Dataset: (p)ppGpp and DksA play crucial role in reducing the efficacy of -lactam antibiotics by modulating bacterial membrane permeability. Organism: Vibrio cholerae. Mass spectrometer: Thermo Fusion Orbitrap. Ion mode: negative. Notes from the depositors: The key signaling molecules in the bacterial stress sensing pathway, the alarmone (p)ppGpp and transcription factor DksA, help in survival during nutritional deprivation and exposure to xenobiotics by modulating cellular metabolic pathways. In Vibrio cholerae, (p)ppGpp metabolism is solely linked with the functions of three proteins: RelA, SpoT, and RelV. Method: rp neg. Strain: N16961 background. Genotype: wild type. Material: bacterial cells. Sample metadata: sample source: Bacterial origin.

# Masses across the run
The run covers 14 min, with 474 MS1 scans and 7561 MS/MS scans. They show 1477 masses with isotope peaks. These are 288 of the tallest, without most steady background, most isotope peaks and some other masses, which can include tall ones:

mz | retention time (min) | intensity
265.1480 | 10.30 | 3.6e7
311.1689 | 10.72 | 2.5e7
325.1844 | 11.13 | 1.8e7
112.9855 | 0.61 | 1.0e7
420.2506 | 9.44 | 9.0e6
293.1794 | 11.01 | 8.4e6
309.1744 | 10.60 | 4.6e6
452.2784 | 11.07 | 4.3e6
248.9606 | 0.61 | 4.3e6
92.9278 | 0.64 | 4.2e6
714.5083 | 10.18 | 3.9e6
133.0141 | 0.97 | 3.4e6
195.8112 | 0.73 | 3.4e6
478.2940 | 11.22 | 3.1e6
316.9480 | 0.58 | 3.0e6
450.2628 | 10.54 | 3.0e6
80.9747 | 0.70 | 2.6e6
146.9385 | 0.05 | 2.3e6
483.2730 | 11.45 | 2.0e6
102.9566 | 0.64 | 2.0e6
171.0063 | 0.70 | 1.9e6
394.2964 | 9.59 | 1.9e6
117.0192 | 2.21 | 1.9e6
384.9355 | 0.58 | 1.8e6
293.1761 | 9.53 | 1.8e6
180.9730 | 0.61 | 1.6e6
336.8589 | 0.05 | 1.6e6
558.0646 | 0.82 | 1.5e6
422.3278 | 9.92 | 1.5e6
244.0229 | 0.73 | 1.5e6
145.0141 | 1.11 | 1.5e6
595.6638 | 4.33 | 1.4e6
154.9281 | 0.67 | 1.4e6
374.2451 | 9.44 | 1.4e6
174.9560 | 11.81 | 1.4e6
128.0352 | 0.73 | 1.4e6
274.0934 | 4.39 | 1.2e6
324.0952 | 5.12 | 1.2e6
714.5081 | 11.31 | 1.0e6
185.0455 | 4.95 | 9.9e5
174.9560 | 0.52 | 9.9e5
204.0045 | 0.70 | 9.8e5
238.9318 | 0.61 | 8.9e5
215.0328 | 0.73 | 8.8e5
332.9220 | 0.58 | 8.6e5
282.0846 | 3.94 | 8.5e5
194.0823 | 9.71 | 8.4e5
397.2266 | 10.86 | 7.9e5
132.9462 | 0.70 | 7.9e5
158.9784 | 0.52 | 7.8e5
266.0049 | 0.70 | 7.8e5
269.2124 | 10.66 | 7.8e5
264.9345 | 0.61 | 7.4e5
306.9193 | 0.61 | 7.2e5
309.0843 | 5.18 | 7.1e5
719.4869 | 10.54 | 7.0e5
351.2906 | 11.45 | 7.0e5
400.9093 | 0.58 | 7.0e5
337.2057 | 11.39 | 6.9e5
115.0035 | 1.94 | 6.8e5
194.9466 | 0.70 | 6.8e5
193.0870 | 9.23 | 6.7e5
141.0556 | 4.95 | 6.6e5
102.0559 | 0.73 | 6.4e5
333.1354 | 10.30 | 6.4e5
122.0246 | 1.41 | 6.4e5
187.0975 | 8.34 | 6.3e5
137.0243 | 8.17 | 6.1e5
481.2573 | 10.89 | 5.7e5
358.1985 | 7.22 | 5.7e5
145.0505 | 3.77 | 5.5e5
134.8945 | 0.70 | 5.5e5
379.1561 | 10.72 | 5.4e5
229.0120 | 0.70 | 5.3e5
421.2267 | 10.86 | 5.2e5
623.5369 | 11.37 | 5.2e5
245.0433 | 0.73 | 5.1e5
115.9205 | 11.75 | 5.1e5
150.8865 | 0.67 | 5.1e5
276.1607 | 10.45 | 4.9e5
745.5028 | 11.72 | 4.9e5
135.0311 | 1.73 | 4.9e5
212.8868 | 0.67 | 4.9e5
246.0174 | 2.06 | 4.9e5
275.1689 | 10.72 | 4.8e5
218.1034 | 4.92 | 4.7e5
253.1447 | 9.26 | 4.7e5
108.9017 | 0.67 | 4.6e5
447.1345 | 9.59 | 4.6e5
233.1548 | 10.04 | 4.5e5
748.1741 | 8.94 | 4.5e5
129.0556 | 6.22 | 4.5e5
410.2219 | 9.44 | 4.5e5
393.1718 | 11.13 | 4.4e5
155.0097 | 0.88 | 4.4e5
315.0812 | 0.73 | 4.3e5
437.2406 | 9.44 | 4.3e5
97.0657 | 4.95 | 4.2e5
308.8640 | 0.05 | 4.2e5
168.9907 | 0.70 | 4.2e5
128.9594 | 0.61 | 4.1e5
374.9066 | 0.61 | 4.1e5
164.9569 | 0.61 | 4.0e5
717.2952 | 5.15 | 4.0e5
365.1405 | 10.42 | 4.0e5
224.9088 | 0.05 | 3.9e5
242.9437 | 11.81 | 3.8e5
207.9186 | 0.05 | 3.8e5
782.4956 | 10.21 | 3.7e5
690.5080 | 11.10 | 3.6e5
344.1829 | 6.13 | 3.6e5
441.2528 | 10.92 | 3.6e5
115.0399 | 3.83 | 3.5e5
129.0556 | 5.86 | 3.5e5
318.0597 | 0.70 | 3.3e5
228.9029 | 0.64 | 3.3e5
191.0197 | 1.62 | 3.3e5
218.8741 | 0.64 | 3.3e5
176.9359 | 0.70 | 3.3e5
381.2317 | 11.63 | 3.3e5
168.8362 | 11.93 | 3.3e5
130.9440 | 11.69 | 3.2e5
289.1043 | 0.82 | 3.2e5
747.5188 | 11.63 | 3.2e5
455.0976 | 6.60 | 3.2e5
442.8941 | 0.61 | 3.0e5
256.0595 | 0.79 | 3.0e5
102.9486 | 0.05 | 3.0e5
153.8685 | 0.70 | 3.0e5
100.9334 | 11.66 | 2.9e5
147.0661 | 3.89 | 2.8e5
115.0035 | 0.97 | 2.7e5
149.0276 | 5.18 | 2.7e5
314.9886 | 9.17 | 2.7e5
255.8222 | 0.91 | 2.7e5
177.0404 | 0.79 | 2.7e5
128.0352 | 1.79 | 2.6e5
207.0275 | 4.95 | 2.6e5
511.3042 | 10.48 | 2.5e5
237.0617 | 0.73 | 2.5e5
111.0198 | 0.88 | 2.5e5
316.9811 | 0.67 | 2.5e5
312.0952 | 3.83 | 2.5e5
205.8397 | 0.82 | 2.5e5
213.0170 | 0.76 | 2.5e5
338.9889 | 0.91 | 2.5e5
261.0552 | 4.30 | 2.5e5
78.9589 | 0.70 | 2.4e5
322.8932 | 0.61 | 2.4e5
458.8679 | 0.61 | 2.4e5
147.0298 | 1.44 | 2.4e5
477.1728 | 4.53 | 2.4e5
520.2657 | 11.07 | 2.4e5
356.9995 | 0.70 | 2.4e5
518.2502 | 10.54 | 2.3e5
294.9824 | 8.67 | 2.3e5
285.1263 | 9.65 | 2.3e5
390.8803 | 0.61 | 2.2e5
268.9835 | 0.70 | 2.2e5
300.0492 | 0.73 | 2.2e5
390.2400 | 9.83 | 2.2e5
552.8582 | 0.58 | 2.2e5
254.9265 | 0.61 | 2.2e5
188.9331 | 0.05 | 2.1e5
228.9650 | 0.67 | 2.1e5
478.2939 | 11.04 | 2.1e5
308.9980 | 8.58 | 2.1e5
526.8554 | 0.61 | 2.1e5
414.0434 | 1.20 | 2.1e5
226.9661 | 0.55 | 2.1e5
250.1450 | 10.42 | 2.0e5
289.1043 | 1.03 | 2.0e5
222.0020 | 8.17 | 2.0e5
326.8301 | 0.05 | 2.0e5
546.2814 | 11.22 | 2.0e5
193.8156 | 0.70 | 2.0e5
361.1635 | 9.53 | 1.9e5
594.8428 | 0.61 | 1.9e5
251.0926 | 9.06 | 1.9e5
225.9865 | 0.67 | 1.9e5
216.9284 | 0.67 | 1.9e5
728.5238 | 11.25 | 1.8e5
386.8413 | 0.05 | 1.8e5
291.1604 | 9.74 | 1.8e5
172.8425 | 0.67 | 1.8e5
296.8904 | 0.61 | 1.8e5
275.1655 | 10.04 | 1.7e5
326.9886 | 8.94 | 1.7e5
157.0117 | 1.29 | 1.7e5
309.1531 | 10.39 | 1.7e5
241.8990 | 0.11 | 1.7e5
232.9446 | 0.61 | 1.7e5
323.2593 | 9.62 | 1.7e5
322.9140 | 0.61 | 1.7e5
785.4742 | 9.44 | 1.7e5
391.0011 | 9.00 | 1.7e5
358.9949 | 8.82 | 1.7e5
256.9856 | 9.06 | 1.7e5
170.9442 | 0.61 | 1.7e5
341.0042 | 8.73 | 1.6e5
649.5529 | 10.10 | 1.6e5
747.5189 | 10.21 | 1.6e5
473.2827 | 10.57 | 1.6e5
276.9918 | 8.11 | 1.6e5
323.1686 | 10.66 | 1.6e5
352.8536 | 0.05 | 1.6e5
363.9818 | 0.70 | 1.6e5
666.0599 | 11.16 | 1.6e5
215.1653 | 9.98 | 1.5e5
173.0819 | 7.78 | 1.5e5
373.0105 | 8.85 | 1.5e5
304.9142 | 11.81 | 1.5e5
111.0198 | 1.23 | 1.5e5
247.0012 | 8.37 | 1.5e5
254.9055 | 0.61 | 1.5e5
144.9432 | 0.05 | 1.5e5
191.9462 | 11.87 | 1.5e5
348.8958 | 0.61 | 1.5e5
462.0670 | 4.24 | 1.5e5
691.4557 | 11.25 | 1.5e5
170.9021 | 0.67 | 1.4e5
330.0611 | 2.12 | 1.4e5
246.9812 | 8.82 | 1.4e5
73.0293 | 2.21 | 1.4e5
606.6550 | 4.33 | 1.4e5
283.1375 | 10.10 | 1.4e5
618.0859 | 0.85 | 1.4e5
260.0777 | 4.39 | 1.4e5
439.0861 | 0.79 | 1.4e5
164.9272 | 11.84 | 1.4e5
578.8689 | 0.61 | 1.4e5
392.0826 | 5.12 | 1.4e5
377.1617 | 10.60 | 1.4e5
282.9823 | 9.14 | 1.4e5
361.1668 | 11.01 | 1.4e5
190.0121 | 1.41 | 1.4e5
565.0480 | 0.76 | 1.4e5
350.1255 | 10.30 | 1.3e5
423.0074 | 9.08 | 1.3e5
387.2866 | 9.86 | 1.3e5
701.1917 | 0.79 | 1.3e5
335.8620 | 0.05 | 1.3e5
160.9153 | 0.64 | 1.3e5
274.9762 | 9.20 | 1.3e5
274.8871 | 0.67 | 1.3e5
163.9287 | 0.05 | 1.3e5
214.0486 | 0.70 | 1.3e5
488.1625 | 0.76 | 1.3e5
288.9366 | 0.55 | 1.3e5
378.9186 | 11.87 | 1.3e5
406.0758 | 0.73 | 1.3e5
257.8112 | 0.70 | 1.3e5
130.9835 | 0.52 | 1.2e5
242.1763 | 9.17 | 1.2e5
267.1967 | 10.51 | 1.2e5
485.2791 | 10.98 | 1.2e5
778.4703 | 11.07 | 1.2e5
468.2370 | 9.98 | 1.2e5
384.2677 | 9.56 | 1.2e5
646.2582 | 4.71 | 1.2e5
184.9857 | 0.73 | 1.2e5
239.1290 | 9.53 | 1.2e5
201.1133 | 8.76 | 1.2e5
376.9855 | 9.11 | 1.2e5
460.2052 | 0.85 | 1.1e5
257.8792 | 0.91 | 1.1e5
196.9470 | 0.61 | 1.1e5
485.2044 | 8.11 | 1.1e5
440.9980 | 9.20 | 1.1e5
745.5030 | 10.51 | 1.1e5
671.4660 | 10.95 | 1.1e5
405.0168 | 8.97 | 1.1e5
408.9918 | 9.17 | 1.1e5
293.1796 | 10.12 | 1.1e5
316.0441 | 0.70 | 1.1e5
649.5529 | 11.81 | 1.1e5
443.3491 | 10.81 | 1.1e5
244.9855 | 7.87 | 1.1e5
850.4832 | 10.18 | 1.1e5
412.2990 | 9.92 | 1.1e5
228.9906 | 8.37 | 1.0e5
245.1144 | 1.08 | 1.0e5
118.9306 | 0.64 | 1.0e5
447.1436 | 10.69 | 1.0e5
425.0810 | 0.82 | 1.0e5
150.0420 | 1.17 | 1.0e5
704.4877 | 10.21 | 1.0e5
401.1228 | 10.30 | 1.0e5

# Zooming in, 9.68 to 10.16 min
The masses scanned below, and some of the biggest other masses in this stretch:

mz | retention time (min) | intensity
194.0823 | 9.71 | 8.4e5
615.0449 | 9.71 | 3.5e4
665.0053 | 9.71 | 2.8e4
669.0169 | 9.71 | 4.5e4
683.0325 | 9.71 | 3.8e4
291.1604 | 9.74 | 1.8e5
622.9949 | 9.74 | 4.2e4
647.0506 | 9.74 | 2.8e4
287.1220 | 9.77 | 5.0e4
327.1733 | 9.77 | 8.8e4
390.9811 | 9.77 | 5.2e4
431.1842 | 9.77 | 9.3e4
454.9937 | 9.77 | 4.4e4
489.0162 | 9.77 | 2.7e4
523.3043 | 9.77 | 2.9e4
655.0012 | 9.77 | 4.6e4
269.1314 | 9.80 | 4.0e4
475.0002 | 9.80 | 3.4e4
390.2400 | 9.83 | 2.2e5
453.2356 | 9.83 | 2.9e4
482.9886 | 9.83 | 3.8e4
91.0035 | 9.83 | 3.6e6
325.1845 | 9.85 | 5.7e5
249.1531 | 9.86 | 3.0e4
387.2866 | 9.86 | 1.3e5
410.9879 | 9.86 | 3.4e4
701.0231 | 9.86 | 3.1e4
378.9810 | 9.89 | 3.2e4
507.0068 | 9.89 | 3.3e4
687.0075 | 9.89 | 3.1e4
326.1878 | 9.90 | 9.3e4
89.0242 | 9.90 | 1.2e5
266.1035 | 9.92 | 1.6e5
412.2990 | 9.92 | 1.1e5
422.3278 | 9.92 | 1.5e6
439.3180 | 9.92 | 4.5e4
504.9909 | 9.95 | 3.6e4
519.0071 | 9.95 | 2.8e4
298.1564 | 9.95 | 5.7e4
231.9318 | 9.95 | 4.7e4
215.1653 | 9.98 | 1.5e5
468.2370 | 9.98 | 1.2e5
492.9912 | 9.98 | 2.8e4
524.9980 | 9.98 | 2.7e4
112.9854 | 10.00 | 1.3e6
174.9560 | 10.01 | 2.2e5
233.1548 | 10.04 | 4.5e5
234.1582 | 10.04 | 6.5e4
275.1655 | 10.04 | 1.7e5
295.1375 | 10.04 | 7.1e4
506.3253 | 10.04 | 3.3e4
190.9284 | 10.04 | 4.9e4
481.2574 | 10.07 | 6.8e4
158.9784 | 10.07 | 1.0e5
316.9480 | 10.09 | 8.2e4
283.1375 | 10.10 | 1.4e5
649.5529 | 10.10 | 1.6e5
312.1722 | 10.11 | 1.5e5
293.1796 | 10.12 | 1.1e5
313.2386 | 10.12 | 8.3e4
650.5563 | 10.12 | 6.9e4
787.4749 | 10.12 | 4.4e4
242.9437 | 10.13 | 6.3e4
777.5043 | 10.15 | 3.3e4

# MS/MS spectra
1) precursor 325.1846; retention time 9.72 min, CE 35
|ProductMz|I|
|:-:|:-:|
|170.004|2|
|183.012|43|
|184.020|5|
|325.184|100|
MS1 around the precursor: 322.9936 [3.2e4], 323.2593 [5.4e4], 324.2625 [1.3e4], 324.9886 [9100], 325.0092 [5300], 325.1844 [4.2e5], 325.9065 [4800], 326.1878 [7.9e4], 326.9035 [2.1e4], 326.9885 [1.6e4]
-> Tentatively 4-dodecan-6-ylbenzenesulfonic acid, CCCCCCC(CCCCC)c1ccc(S(=O)(=O)O)cc1 or a related isomer (C18H30O3S, [M-H]-). Estimated probability 0.52. Likely class: Benzene and substituted derivatives.
Fragment ions:
325.184 precursor
184.020 C8H8O3S-•
183.012 C8H7O3S-

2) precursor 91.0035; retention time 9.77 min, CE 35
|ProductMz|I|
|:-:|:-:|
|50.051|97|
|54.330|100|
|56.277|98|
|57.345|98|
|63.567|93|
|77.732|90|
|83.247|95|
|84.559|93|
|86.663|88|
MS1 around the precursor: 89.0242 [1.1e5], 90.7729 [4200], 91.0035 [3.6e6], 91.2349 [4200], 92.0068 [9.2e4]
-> Reads as inorganic or metal-containing ion. This scan alone may not settle the call. Estimated probability 0.78.

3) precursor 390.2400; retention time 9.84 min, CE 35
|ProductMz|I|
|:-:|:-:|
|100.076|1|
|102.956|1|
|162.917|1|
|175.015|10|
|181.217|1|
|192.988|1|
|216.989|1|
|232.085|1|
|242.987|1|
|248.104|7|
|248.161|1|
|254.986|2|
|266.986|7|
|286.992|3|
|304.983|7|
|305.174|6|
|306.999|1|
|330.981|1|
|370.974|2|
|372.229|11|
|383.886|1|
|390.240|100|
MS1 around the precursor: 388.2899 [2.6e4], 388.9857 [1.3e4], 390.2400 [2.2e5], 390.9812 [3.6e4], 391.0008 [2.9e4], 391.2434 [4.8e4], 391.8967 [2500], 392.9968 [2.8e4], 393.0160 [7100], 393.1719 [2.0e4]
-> C21H32N3O4-; most likely C21H33N3O4 as [M-H]-. No structure assigned. Estimated probability 0.86.
Candidates for C21H33N3O4 [M-H]-, with the chance of each:
CC(C)(C)C(=O)Nc1cc(NC(=O)C(C)(C)C)c(O)c(NC(=O)C(C)(C)C)c1 (in silico) 0.15
CC(C)(C)NC(=O)c1cc(NC(=O)C(C)(C)C)c(O)c(NC(=O)C(C)(C)C)c1 0.04
not listed 0.81
Fragment ions:
390.240 precursor
372.229 C21H30N3O3-
305.174 C16H23N3O3-•
248.161 C10H22N3O4-
248.104 C12H14N3O3-
232.085 C12H12N2O3-•
100.076 C5H10NO-

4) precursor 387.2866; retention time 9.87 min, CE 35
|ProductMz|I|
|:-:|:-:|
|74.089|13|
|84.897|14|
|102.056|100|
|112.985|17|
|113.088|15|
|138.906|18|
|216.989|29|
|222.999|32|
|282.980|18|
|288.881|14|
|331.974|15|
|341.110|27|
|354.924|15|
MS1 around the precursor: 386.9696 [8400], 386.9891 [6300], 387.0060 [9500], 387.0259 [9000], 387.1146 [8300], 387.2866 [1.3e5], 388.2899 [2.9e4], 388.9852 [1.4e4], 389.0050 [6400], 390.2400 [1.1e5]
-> Best ion formula, uncertain: C20H39N2O5-. This scan alone may not settle the call. Much of the strong signal is not assigned to this ion.

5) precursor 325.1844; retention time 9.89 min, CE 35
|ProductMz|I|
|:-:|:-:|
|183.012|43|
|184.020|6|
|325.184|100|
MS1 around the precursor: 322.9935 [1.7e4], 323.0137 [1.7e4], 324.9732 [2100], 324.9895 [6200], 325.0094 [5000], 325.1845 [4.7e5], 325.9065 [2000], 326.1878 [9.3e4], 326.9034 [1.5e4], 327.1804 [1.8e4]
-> Tentatively 4-dodecan-6-ylbenzenesulfonic acid, CCCCCCC(CCCCC)c1ccc(S(=O)(=O)O)cc1 or a related isomer (C18H30O3S, [M-H]-). Estimated probability 0.52. Likely class: Benzene and substituted derivatives.
Fragment ions:
325.184 precursor
184.020 C8H8O3S-•
183.012 C8H7O3S-

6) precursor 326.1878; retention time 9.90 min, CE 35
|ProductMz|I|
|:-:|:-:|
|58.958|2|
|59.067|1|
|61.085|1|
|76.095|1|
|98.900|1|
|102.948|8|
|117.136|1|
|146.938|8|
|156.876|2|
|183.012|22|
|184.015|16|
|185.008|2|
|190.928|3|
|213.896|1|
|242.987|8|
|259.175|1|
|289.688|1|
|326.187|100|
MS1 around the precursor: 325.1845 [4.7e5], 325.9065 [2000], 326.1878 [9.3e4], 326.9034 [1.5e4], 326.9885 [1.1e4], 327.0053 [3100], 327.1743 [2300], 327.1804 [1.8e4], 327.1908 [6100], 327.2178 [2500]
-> The ion is C18H29O3S-. The selected precursor is its M+1 isotope peak.

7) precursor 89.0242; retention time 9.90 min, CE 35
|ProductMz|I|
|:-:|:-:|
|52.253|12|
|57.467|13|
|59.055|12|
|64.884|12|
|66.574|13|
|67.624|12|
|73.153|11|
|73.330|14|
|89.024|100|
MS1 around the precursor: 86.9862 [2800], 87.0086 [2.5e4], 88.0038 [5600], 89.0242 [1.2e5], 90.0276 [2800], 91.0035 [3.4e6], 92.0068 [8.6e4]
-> Best ion formula, uncertain: C3H5O3-. Possibly formed in the source.

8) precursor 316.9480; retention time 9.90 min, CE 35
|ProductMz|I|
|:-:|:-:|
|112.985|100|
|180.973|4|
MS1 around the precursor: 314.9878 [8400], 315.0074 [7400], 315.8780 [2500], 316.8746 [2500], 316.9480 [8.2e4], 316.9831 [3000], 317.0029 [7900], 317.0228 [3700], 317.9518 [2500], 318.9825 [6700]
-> Reads as inorganic or metal-containing ion. Estimated probability 0.80.

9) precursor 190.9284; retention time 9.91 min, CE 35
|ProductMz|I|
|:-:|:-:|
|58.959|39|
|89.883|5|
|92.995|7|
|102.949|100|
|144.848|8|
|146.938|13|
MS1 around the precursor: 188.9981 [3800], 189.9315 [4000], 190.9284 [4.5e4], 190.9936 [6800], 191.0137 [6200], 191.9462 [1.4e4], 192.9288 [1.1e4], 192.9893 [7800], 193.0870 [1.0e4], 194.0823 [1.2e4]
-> Reads as inorganic or metal-containing ion. Estimated probability 0.80.

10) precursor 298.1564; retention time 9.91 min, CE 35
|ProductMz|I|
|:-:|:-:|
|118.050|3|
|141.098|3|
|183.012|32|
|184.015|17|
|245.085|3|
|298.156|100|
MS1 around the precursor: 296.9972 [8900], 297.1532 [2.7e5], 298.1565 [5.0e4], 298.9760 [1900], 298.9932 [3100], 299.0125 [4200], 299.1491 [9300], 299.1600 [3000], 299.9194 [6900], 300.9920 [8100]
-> C16H25O3S-; most likely C16H26O3S as [M-H]-. No structure assigned. The selected precursor is its M+1 isotope peak. Estimated probability 0.93.

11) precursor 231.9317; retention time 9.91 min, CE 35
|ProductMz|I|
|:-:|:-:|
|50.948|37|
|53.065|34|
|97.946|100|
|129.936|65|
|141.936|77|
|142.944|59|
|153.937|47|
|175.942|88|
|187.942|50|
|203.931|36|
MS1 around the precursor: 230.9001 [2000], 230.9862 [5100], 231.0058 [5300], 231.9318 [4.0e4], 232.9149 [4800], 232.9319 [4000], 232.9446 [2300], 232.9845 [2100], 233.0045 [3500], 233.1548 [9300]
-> Reads as inorganic or metal-containing ion. Estimated probability 0.65.

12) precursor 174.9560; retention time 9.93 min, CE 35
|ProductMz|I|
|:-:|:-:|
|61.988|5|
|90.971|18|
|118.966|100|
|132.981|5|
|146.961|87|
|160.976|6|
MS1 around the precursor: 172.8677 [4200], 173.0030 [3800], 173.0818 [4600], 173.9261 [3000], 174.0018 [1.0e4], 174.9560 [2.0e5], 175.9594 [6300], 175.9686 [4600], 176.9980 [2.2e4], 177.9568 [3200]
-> Reads as calcium adduct ion (CaC3H3O6-). Estimated probability 0.89.

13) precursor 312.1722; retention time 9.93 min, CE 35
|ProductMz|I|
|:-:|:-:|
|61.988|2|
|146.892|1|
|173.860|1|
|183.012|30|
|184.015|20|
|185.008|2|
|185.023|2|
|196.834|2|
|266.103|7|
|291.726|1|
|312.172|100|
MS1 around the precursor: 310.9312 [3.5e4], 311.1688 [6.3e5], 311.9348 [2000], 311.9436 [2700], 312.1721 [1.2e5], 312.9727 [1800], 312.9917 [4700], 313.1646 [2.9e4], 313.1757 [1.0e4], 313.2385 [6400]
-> C17H27O3S-; most likely C17H28O3S as [M-H]-. No structure assigned. Estimated probability 0.93. Likely class: Benzene and substituted derivatives. The selected precursor is its M+1 isotope peak.

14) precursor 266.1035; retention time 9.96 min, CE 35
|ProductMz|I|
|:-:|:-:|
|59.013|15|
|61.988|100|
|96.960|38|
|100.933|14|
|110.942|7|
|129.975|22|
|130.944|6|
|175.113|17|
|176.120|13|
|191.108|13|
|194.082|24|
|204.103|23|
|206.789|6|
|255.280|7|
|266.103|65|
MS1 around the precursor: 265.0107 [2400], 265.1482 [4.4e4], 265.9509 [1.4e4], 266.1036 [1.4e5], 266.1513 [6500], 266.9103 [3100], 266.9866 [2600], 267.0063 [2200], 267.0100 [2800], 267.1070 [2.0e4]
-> Best ion formula, uncertain: C13H16NO5-. Estimated probability 0.81.
Fragment ions:
266.103 precursor
204.103 C12H14NO2-
194.082 C10H12NO3-
191.108 C12H15O2-
176.120 C12H16O-•
175.113 C12H15O-
59.013 C2H3O2-

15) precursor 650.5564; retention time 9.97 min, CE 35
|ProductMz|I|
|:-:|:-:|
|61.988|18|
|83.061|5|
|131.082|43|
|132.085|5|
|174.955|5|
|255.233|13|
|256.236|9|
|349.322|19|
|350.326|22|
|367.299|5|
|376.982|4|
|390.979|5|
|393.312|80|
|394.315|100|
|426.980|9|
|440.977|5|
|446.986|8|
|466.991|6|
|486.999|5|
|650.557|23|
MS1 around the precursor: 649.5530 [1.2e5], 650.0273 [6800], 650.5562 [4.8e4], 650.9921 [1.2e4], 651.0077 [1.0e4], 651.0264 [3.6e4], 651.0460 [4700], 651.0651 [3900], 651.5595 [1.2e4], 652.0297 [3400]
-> The ion is C39H73N2O5-. Estimated probability 0.98. Likely class: Carboxylic acids and derivatives. The selected precursor is its M+1 isotope peak. The spectrum may be mixed.

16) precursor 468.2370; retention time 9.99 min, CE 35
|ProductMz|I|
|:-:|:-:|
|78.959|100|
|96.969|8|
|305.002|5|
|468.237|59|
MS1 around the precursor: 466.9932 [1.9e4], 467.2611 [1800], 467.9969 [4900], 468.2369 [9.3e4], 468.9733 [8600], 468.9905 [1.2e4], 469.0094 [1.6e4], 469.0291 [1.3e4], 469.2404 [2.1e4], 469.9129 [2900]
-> A weak lead: LPE 14:1, C19H38NO7P, [M+HCOO]-. This ion alone may not settle the call. Estimated probability 0.68.
Fragment ions:
468.237 precursor
96.969 H2O4P-
78.959 O3P-

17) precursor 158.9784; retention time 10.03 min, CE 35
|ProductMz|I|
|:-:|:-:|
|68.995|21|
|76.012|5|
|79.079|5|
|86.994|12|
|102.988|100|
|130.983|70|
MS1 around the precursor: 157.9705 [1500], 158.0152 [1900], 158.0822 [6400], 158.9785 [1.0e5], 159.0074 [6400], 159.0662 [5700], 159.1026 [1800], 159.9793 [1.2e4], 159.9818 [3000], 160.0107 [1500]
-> Reads as magnesium adduct ion (MgC3H3O6-). Estimated probability 0.86.

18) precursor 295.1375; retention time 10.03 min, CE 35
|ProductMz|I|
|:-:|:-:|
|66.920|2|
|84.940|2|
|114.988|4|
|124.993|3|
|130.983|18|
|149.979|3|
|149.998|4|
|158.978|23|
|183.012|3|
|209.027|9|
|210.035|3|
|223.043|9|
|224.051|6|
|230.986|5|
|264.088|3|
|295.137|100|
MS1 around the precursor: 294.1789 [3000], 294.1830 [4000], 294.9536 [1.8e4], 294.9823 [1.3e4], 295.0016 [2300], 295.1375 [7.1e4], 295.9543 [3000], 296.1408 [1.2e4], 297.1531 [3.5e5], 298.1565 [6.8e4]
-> C16H23O3S-; most likely C16H24O3S as [M-H]-. No structure assigned.

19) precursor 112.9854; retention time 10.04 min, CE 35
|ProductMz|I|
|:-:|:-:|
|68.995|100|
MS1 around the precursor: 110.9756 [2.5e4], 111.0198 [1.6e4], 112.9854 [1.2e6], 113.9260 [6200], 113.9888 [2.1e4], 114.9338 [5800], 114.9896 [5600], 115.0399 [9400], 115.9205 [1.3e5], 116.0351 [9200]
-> Likely Trifluoroacetic acid, O=C(O)C(F)(F)F (C2HF3O2, [M-H]-). Estimated probability 0.81. Likely class: Carboxylic acids and derivatives.
Candidates for C2HF3O2 [M-H]-, with the chance of each:
Trifluoroacetic acid, O=C(O)C(F)(F)F 0.81
not listed 0.19
Fragment ions:
68.995 CF3-

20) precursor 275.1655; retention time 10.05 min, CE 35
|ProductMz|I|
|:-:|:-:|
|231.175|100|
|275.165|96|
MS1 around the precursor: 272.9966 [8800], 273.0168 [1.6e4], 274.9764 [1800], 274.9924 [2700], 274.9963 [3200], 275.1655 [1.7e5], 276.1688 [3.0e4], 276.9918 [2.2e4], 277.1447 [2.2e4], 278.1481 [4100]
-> C17H23O3-; most likely C17H24O3 as [M-H]-. No structure assigned. Estimated probability 0.85.
Candidates for C17H24O3 [M-H]-, with the chance of each:
3,5-Di-tert-butyl-4-hydroxycinnamic acid, (E)-, CC(C)(C)c1cc(C=CC(=O)O)cc(C(C)(C)C)c1O 0.19
not listed 0.81
Fragment ions:
275.165 precursor
231.175 C16H23O-

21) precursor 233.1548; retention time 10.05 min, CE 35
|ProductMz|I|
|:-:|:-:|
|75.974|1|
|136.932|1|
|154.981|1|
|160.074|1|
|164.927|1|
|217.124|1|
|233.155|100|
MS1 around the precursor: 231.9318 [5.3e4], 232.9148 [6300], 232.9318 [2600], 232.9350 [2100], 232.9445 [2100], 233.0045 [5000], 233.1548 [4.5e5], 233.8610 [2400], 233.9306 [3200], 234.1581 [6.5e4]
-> The ion is C15H21O2-. This scan alone may not settle the call.

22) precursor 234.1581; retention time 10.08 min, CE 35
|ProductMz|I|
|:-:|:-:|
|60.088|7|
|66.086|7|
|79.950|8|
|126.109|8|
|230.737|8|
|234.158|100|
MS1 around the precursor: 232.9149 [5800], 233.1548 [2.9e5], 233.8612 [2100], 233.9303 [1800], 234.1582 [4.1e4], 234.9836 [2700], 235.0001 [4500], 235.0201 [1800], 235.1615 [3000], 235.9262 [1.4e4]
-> Best ion formula, uncertain: C15H21O2-. The selected precursor is its M+1 isotope peak.

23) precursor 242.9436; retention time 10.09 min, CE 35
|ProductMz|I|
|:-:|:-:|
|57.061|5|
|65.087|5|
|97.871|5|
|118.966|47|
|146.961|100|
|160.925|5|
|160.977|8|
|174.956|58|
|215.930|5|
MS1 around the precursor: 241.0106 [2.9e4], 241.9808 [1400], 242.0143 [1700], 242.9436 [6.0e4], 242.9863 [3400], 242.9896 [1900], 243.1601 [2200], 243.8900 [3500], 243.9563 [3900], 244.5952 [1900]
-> Reads as inorganic or metal-containing ion. Estimated probability 0.80.

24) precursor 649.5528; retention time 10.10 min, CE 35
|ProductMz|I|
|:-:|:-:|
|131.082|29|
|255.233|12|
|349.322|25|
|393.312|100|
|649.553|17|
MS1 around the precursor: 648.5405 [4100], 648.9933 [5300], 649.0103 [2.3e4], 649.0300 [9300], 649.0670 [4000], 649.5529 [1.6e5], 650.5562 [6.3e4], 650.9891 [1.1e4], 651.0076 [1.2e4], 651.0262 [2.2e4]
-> The ion is C39H73N2O5-. Estimated probability 1.00. Likely class: Carboxylic acids and derivatives.
Fragment ions:
649.553 precursor
393.312 C23H41N2O3-
349.322 C22H41N2O-
255.233 C16H31O2-
131.082 C5H11N2O2-

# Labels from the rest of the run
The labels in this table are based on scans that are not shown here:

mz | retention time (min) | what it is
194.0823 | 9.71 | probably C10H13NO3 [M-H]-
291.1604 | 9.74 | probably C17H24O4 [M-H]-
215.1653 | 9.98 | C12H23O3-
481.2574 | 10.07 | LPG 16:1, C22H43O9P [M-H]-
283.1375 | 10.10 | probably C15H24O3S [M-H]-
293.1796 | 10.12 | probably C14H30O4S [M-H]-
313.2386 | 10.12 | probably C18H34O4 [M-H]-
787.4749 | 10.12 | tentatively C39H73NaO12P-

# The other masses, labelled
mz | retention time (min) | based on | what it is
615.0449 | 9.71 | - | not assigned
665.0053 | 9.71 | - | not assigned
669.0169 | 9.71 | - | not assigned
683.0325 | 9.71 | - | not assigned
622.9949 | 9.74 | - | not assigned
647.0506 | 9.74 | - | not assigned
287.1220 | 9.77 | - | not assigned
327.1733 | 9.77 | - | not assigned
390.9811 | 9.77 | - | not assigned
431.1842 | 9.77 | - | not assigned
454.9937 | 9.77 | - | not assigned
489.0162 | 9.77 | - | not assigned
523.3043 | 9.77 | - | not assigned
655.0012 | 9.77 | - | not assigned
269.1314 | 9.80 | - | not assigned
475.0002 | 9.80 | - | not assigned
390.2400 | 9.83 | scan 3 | probably C21H33N3O4 [M-H]-
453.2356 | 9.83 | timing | probably [M+NO3]- of the molecule that gives 390.2400 (C21H33N3O4)
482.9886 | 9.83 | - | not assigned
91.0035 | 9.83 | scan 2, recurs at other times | probably an inorganic or metal-containing ion (perhaps background, or a peak's tail)
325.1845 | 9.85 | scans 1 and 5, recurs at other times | tentatively 4-dodecan-6-ylbenzenesulfonic acid or an isomer, C18H30O3S [M-H]-, usually a lab contaminant (perhaps background, or a peak's tail)
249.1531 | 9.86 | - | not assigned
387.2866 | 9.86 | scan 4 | tentatively C20H39N2O5- (the spectrum may be mixed)
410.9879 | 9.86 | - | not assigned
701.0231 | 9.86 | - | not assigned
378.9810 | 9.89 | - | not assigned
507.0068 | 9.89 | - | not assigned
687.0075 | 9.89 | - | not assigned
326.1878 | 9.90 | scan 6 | perhaps an isotope peak of C18H29O3S-
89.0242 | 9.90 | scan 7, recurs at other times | tentatively C3H5O3- (perhaps background, or a peak's tail)
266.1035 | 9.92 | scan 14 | tentatively C13H16NO5-
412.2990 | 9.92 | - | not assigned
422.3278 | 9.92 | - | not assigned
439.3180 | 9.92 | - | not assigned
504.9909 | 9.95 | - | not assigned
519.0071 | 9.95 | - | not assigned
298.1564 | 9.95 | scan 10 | perhaps an isotope peak of C16H25O3S-
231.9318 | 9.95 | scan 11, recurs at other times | probably an inorganic or metal-containing ion (perhaps background, or a peak's tail)
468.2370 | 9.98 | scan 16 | tentatively LPE 14:1, C19H38NO7P [M+HCOO]-
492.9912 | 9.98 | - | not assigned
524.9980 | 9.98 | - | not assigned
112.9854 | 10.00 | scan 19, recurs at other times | likely Trifluoroacetic acid, C2HF3O2 [M-H]-, usually a lab contaminant (perhaps background, or a peak's tail)
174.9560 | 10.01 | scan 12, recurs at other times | probably a calcium adduct ion (perhaps background, or a peak's tail)
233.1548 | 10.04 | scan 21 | probably C15H21O2-
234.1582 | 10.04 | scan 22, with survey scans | probably an isotope peak of 233.1548
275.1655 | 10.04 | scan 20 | probably C17H24O3 [M-H]-
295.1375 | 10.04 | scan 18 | probably C16H24O3S [M-H]-
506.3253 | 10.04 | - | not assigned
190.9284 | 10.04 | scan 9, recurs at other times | probably an inorganic or metal-containing ion (perhaps background, or a peak's tail)
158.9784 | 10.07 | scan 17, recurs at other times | probably a magnesium adduct ion (perhaps background, or a peak's tail)
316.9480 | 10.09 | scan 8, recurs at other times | probably an inorganic or metal-containing ion (perhaps background, or a peak's tail)
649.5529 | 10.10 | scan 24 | C39H73N2O5-
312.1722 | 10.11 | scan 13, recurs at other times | perhaps an isotope peak of C17H27O3S- (perhaps background, or a peak's tail)
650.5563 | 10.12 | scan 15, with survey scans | probably an isotope peak of 649.5529
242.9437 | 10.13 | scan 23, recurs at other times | probably an inorganic or metal-containing ion (perhaps background, or a peak's tail)
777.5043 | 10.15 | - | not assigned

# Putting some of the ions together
- At 9.83 min, 2 masses probably come from one molecule, C21H33N3O4: 390.2400 [M-H]- and 453.2356 [M+NO3]-.